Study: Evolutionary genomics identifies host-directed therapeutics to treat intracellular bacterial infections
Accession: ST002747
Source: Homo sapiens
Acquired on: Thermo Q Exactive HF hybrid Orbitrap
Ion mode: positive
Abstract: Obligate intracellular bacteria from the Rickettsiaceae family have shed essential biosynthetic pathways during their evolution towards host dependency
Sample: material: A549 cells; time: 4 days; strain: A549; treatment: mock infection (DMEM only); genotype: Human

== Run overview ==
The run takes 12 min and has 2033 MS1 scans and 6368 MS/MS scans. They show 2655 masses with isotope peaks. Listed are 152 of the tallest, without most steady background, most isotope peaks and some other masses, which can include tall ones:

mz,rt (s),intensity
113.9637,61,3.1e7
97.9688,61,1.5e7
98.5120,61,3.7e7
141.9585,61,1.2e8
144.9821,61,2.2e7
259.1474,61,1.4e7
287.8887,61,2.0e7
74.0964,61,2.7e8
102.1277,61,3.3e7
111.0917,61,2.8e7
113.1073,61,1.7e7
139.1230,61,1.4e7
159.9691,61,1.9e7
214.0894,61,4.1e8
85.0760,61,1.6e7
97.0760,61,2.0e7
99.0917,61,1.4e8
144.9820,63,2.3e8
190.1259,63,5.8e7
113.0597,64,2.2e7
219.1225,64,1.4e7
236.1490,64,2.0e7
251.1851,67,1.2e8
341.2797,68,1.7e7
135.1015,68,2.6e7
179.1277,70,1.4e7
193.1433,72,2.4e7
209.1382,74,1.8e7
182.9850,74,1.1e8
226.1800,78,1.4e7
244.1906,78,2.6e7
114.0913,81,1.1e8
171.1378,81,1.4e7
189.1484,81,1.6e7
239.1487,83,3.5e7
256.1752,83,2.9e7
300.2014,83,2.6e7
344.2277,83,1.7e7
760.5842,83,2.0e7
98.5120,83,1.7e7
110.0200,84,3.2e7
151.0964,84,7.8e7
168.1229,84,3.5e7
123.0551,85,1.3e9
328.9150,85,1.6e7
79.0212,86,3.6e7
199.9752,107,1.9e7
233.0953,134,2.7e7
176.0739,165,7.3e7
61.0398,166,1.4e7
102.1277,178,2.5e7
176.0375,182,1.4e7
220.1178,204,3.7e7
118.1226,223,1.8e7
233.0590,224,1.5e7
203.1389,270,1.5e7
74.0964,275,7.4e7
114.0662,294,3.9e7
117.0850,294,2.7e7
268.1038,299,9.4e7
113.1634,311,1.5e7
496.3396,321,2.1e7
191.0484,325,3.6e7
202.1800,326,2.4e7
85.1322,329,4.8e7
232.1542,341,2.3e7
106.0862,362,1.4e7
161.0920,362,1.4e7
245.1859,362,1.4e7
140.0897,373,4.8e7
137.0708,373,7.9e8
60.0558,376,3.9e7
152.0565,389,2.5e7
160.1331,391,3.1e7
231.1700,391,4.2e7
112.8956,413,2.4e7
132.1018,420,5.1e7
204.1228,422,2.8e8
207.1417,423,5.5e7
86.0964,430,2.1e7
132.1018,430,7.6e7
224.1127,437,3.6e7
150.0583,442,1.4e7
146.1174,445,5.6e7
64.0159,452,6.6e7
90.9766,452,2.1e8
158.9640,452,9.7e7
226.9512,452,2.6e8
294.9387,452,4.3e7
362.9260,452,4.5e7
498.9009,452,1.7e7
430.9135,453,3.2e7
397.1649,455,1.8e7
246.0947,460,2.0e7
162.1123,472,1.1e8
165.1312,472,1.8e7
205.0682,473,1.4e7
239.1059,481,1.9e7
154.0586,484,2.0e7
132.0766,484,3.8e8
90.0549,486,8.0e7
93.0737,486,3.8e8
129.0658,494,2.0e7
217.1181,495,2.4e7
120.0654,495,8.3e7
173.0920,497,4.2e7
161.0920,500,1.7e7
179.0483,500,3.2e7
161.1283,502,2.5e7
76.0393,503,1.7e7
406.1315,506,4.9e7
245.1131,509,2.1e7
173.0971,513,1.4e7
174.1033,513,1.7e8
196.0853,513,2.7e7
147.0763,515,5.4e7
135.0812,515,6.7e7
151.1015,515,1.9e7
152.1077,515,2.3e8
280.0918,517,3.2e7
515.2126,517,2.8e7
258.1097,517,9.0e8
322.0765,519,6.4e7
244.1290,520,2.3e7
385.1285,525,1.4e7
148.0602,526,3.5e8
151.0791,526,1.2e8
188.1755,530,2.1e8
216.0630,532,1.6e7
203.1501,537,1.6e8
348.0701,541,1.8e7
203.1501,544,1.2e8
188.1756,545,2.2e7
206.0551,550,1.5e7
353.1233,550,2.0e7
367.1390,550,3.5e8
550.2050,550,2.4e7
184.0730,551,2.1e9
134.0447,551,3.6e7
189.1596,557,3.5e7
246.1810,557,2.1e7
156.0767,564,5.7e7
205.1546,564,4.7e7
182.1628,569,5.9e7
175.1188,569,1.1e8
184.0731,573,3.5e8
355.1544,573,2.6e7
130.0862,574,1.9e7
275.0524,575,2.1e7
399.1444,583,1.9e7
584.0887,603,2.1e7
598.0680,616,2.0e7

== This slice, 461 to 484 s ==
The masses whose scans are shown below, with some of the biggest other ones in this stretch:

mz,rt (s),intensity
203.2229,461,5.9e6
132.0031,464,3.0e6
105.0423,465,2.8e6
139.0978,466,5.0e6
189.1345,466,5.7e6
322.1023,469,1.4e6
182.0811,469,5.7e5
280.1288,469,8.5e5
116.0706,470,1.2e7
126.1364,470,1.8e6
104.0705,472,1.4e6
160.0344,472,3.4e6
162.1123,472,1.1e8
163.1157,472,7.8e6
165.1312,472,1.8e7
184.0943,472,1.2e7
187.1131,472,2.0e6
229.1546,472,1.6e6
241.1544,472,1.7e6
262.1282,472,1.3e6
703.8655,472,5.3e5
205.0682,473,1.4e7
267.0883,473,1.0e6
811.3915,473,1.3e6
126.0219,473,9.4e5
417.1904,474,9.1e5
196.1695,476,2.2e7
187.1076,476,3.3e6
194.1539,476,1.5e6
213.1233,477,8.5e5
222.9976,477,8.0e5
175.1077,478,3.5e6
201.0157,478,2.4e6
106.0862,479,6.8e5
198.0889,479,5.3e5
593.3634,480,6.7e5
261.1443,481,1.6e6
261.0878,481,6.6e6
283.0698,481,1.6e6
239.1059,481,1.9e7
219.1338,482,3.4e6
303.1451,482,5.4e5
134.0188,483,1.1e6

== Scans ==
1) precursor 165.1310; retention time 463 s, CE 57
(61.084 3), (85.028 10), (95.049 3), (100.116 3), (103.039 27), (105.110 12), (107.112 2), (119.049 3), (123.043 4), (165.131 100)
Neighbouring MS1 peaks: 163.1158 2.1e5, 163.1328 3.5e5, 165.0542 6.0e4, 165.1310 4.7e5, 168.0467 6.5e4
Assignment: Mass differences fit C2H4O2 to 105.110.

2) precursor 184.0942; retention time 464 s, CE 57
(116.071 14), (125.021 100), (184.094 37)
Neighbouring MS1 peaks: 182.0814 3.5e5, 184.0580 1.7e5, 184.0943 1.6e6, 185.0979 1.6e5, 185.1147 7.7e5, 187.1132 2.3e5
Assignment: Ion formula probably C7H15NNaO3+. (p = 0.81).
Peak assignments: 116.071 C5H10NO2+ (C2H5NaO lost); 125.021 C4H6NaO3+ (C3H9N lost); 184.094 C7H15NNaO3+ (precursor)

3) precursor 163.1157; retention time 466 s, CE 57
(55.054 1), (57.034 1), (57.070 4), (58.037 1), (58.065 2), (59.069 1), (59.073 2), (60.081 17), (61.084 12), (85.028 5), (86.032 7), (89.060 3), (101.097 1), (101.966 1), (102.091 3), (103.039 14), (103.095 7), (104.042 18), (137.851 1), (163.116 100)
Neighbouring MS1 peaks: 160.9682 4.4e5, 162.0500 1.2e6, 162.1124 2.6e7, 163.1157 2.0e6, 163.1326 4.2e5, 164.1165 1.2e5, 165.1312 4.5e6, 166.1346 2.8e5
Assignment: Ion formula C7H16NO3+; adduct and structure open. (p = 0.98) Class: Organonitrogen compounds. What was isolated is the M+1 isotope of that ion.

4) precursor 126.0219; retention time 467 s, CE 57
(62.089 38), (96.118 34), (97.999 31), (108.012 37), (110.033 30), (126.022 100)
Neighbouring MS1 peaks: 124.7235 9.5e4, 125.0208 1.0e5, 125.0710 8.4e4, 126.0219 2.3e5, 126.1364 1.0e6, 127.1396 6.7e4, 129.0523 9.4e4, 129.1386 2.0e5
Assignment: Ion formula probably C2H8NO3S+. The spectrum may be mixed.

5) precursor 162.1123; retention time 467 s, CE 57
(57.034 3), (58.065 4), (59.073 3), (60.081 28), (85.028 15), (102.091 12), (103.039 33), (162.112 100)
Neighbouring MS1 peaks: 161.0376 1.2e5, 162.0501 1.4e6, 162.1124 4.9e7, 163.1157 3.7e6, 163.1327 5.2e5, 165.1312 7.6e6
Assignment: Ion formula C7H16NO3+; adduct and structure open. (p = 1.00). Class: Organonitrogen compounds.
Peak assignments: 57.034 C3H5O+; 58.065 C3H8N+; 60.081 C3H10N+; 85.028 C4H5O2+; 102.091 C5H12NO+ (C2H4O2 lost); 103.039 C4H7O3+ (C3H9N lost); 162.112 C7H16NO3+ (precursor)

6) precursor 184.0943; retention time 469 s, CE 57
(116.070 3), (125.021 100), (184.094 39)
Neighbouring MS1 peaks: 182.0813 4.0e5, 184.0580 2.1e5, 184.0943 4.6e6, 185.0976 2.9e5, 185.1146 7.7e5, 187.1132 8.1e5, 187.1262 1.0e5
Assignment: Ion formula probably C7H15NNaO3+. (p = 0.82).
Peak assignments: 125.021 C4H6NaO3+ (C3H9N lost); 184.094 C7H15NNaO3+ (precursor)

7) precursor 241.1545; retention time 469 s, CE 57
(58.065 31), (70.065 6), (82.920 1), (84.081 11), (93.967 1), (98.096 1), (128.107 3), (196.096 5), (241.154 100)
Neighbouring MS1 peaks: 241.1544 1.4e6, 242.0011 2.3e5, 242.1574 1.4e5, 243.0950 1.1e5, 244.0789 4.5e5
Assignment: Ion formula C12H21N2O3+; adduct and structure open. (p = 1.00). Class: Carboxylic acids and derivatives.
Peak assignments: 58.065 C3H8N+; 70.065 C4H8N+; 84.081 C5H10N+; 98.096 C6H12N+; 128.107 C7H14NO+; 196.096 C10H14NO3+ (C2H7N lost); 241.154 C12H21N2O3+ (precursor)

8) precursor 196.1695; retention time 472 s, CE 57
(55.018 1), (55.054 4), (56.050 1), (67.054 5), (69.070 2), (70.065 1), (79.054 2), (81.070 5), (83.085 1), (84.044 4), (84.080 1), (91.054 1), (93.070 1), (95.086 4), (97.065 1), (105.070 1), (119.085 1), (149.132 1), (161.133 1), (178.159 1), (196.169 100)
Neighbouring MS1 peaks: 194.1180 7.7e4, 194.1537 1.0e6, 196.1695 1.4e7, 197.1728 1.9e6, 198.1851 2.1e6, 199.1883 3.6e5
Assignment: Ion C12H22NO+, likely [M+H]+ of C12H21NO; structure open. (p = 0.75).
Peak assignments: 55.018 C3H3O+; 55.054 C4H7+; 56.050 C3H6N+; 67.054 C5H7+; 69.070 C5H9+; 70.065 C4H8N+; 79.054 C6H7+; 81.070 C6H9+; 83.085 C6H11+; 84.044 C4H6NO+; 84.080 C5H10N+; 91.054 C7H7+; 93.070 C7H9+; 95.086 C7H11+; 97.065 C6H9O+ (C6H13N lost); 105.070 C8H9+; 119.085 C9H11+; 149.132 C11H17+ (CH5NO lost); 161.133 C12H17+ (H2O + NH3 lost); 178.159 C12H20N+ (H2O lost); 196.169 C12H22NO+ (precursor)
Chance of each structure for C12H21NO [M+H]+: 0.16 5-[(E)-oct-1-enyl]pyrrolidin-2-one, CCCCCCC=CC1CCC(=O)N1; 0.84 none of these

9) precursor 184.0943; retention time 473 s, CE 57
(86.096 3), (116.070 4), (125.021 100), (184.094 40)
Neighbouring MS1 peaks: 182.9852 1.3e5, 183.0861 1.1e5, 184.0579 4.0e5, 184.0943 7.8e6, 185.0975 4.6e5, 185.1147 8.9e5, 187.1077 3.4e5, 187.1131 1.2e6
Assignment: Ion formula probably C7H15NNaO3+. (p = 0.73).
Peak assignments: 116.070 C5H10NO2+ (C2H5NaO lost); 125.021 C4H6NaO3+ (C3H9N lost); 184.094 C7H15NNaO3+ (precursor)

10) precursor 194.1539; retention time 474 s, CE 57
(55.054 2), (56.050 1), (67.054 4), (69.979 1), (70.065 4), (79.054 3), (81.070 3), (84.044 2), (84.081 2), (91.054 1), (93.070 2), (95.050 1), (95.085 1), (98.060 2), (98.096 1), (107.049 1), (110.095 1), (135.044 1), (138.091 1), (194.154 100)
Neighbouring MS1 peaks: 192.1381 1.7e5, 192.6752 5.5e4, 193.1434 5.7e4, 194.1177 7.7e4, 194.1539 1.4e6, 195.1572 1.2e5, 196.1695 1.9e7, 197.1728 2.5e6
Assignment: Ion C12H20NO+, likely [M+H]+ of C12H19NO; structure open. (p = 0.85).
Peak assignments: 55.054 C4H7+; 56.050 C3H6N+; 67.054 C5H7+; 70.065 C4H8N+; 79.054 C6H7+; 81.070 C6H9+; 84.044 C4H6NO+; 84.081 C5H10N+; 91.054 C7H7+; 93.070 C7H9+; 95.050 C6H7O+ (C6H13N lost); 95.085 C7H11+ (C5H9NO lost); 98.060 C5H8NO+ (C7H12 lost); 98.096 C6H12N+ (C6H8O lost); 107.049 C7H7O+ (C5H13N lost); 138.091 C8H12NO+ (C4H8 lost); 194.154 C12H20NO+ (precursor)
Chance of each structure for C12H19NO [M+H]+: 0.15 1-azatricyclo[7.3.1.05,13]tridecan-2-one, O=C1CCC2CCCC3CCCN1C32; 0.06 4-methyl-9-azatricyclo[7.3.0.03,5]dodecan-8-one, CC1C2CCC(=O)N3CCCC3CC12; 0.05 C=CCC1CCCC(=O)N2CCCC12; 0.74 none of these

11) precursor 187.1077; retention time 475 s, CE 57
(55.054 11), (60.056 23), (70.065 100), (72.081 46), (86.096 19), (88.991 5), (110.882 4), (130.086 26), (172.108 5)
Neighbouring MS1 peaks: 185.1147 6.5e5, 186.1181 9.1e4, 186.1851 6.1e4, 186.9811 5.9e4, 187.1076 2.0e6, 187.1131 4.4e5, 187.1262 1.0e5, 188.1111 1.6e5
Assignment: Ion C8H15N2O3+, likely [M+H]+ of C8H14N2O3; structure open. (p = 0.94). Class: Carboxylic acids and derivatives.
Peak assignments: 55.054 C4H7+; 70.065 C4H8N+; 72.081 C4H10N+; 86.096 C5H12N+; 130.086 C6H12NO2+ (C2H3NO lost)

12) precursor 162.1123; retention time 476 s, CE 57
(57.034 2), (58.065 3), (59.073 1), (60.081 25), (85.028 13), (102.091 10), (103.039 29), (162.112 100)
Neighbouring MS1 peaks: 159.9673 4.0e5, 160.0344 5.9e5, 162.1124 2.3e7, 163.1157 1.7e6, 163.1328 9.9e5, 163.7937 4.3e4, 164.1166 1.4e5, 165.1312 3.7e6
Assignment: Ion formula C7H16NO3+; adduct and structure open. (p = 1.00). Class: Organonitrogen compounds.
Peak assignments: 57.034 C3H5O+; 58.065 C3H8N+; 60.081 C3H10N+; 85.028 C4H5O2+; 102.091 C5H12NO+ (C2H4O2 lost); 103.039 C4H7O3+ (C3H9N lost); 162.112 C7H16NO3+ (precursor)

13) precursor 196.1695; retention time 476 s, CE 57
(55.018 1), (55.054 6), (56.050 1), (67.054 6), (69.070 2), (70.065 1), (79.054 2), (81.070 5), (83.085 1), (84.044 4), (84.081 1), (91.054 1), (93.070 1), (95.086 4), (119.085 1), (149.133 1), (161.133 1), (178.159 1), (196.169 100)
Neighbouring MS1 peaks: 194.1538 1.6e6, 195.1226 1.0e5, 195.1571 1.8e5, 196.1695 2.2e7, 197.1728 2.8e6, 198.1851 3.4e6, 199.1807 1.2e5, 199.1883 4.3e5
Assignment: Ion C12H22NO+, likely [M+H]+ of C12H21NO; structure open. (p = 0.75).
Peak assignments: 55.018 C3H3O+; 55.054 C4H7+; 56.050 C3H6N+; 67.054 C5H7+; 69.070 C5H9+; 70.065 C4H8N+; 79.054 C6H7+; 81.070 C6H9+; 83.085 C6H11+; 84.044 C4H6NO+; 84.081 C5H10N+; 91.054 C7H7+; 93.070 C7H9+; 95.086 C7H11+; 119.085 C9H11+; 149.133 C11H17+ (CH5NO lost); 161.133 C12H17+ (H2O + NH3 lost); 178.159 C12H20N+ (H2O lost); 196.169 C12H22NO+ (precursor)
Chance of each structure for C12H21NO [M+H]+: 0.17 5-[(E)-oct-1-enyl]pyrrolidin-2-one, CCCCCCC=CC1CCC(=O)N1; 0.83 none of these

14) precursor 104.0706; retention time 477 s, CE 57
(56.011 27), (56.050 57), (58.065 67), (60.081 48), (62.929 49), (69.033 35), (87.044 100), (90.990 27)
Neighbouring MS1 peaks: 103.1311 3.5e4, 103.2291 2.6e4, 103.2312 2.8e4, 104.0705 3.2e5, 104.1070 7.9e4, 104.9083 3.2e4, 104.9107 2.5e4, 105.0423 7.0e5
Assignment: Ion formula C4H10NO2+; adduct and structure open. (p = 1.00).
Peak assignments: 56.050 C3H6N+ (CH4O2 lost); 58.065 C3H8N+ (CH2O2 lost); 60.081 C3H10N+ (CO2 lost); 69.033 C4H5O+ (H2O + NH3 lost); 87.044 C4H7O2+ (NH3 lost)

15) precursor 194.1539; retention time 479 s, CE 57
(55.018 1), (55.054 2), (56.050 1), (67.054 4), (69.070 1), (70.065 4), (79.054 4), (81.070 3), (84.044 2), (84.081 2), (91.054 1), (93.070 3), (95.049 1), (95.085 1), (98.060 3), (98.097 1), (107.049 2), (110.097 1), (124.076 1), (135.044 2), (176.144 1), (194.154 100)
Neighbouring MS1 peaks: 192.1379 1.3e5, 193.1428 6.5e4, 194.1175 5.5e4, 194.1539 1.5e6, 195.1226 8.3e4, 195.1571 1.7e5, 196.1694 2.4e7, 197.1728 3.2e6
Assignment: Ion C12H20NO+, likely [M+H]+ of C12H19NO; structure open. (p = 0.85).
Peak assignments: 55.018 C3H3O+; 55.054 C4H7+; 56.050 C3H6N+; 67.054 C5H7+; 69.070 C5H9+; 70.065 C4H8N+; 79.054 C6H7+; 81.070 C6H9+; 84.044 C4H6NO+; 84.081 C5H10N+; 91.054 C7H7+; 93.070 C7H9+; 95.049 C6H7O+ (C6H13N lost); 95.085 C7H11+ (C5H9NO lost); 98.060 C5H8NO+ (C7H12 lost); 98.097 C6H12N+ (C6H8O lost); 107.049 C7H7O+ (C5H13N lost); 110.097 C7H12N+ (C5H8O lost); 124.076 C7H10NO+ (C5H10 lost); 176.144 C12H18N+ (H2O lost); 194.154 C12H20NO+ (precursor)
Chance of each structure for C12H19NO [M+H]+: 0.15 1-azatricyclo[7.3.1.05,13]tridecan-2-one, O=C1CCC2CCCC3CCCN1C32; 0.06 4-methyl-9-azatricyclo[7.3.0.03,5]dodecan-8-one, CC1C2CCC(=O)N3CCCC3CC12; 0.05 C=CCC1CCCC(=O)N2CCCC12; 0.74 none of these

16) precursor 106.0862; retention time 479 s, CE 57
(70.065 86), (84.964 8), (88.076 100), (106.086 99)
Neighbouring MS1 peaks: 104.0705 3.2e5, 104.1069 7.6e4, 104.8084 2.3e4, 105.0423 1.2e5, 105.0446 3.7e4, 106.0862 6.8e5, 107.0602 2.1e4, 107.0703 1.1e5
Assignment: Ion C4H12NO2+, likely [M+H]+ of C4H11NO2; structure open. (p = 0.98).
Peak assignments: 70.065 C4H8N+ (2 H2O lost); 88.076 C4H10NO+ (H2O lost); 106.086 C4H12NO2+ (precursor)
Chance of each structure for C4H11NO2 [M+H]+: 0.06 Diethanolamine, OCCNCCO; 0.06 1-[hydroxy(methyl)amino]propan-2-ol, CC(O)CN(C)O; 0.04 1-aminobutane-1,3-diol, CC(O)CC(N)O; 0.03 1-(methylamino)propane-2,2-diol, CNCC(C)(O)O; 0.81 none of these

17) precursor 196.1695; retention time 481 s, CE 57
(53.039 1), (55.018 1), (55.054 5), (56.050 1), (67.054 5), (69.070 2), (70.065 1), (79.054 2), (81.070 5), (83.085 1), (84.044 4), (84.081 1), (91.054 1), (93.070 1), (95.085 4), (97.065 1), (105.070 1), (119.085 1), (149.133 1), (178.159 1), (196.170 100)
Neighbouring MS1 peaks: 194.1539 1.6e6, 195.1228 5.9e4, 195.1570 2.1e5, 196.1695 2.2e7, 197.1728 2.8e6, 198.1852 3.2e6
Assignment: Ion C12H22NO+, likely [M+H]+ of C12H21NO; structure open. (p = 0.75).
Peak assignments: 53.039 C4H5+; 55.018 C3H3O+; 55.054 C4H7+; 56.050 C3H6N+; 67.054 C5H7+; 69.070 C5H9+; 70.065 C4H8N+; 79.054 C6H7+; 81.070 C6H9+; 83.085 C6H11+; 84.044 C4H6NO+; 84.081 C5H10N+; 91.054 C7H7+; 93.070 C7H9+; 95.085 C7H11+; 97.065 C6H9O+ (C6H13N lost); 105.070 C8H9+; 119.085 C9H11+; 149.133 C11H17+ (CH5NO lost); 178.159 C12H20N+ (H2O lost); 196.170 C12H22NO+ (precursor)
Chance of each structure for C12H21NO [M+H]+: 0.16 5-[(E)-oct-1-enyl]pyrrolidin-2-one, CCCCCCC=CC1CCC(=O)N1; 0.84 none of these

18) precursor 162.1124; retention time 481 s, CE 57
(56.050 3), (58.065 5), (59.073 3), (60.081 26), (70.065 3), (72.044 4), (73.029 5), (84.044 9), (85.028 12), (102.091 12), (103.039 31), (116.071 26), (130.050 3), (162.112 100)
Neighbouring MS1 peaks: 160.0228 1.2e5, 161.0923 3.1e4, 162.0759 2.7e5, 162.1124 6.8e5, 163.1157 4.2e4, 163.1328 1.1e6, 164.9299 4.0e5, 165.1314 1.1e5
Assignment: Ion formula C7H16NO3+; adduct and structure open. (p = 1.00). Class: Organonitrogen compounds.
Peak assignments: 56.050 C3H6N+; 58.065 C3H8N+; 60.081 C3H10N+; 70.065 C4H8N+ (C3H8O3 lost); 72.044 C3H6NO+ (C4H10O2 lost); 73.029 C3H5O2+ (C4H11NO lost); 84.044 C4H6NO+; 85.028 C4H5O2+; 102.091 C5H12NO+ (C2H4O2 lost); 103.039 C4H7O3+ (C3H9N lost); 116.071 C5H10NO2+ (C2H6O lost); 162.112 C7H16NO3+ (precursor)

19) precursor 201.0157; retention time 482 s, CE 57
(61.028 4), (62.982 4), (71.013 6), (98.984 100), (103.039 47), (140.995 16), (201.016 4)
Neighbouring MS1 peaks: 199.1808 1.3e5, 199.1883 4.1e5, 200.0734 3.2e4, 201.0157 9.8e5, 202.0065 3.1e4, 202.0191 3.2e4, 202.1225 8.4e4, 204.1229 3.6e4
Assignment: Ion C4H10O7P+, likely [M+H]+ of C4H9O7P; structure open. (p = 0.99).
Peak assignments: 61.028 C2H5O2+; 71.013 C3H3O2+; 98.984 H4O4P+; 103.039 C4H7O3+ (H3PO4 lost); 140.995 C2H6O5P+ (C2H4O2 lost); 201.016 C4H10O7P+ (precursor)
Chance of each structure for C4H9O7P [M+H]+: 0.20 COC(=O)C(O)COP(=O)(O)O (in silico); 0.08 Erythrose 4-phosphate, O=CC(O)C(O)COP(=O)(O)O; 0.72 none of these

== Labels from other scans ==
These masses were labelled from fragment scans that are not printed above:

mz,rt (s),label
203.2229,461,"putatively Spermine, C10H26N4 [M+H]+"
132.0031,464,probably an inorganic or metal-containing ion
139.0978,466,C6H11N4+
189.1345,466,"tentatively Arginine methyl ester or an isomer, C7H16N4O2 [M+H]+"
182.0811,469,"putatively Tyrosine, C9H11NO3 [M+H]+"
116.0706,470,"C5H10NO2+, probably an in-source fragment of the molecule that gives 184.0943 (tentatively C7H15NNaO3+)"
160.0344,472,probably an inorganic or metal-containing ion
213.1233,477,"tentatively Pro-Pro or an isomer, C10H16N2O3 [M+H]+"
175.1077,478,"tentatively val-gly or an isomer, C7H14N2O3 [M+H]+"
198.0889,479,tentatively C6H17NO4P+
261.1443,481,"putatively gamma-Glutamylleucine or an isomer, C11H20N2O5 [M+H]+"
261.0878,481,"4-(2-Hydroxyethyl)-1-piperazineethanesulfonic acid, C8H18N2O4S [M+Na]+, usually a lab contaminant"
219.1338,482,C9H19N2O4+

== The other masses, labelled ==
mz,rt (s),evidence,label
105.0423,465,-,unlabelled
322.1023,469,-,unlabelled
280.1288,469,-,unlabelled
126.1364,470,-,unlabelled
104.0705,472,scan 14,C4H10NO2+
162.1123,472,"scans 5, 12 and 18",C7H16NO3+
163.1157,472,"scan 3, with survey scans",probably an isotope peak of 162.1123
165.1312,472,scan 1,unlabelled
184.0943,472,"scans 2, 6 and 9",tentatively C7H15NNaO3+
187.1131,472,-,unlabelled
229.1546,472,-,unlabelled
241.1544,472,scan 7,C12H21N2O3+
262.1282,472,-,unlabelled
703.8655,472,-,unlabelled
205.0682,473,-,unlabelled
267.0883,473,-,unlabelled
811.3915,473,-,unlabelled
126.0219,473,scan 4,tentatively C2H8NO3S+ (the spectrum may be mixed)
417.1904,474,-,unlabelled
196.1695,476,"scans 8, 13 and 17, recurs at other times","probably C12H21NO [M+H]+ (perhaps background, or a peak's tail)"
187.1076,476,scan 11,probably C8H14N2O3 [M+H]+
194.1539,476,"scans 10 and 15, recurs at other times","probably C12H19NO [M+H]+ (perhaps background, or a peak's tail)"
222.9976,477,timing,probably [M+Na]+ of the molecule that gives 201.0157 (C4H9O7P)
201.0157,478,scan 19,probably C4H9O7P [M+H]+
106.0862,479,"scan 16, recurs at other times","probably C4H11NO2 [M+H]+ (perhaps background, or a peak's tail)"
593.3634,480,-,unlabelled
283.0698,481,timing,"probably [M+2Na-H]+ of the molecule that gives 261.0878 (C8H18N2O4S), usually a lab contaminant"
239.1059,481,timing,"probably [M+H]+ of the molecule that gives 261.0878 (C8H18N2O4S), usually a lab contaminant"
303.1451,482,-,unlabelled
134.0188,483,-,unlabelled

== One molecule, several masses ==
- At 478 s, 2 masses probably come from one molecule, C4H9O7P: 201.0157 [M+H]+ and 222.9976 [M+Na]+.
- At 481 s, 3 masses probably come from one molecule, 4-(2-Hydroxyethyl)-1-piperazineethanesulfonic acid (C8H18N2O4S), usually a lab contaminant: 261.0878 [M+Na]+, 239.1059 [M+H]+ and 283.0698 [M+2Na-H]+.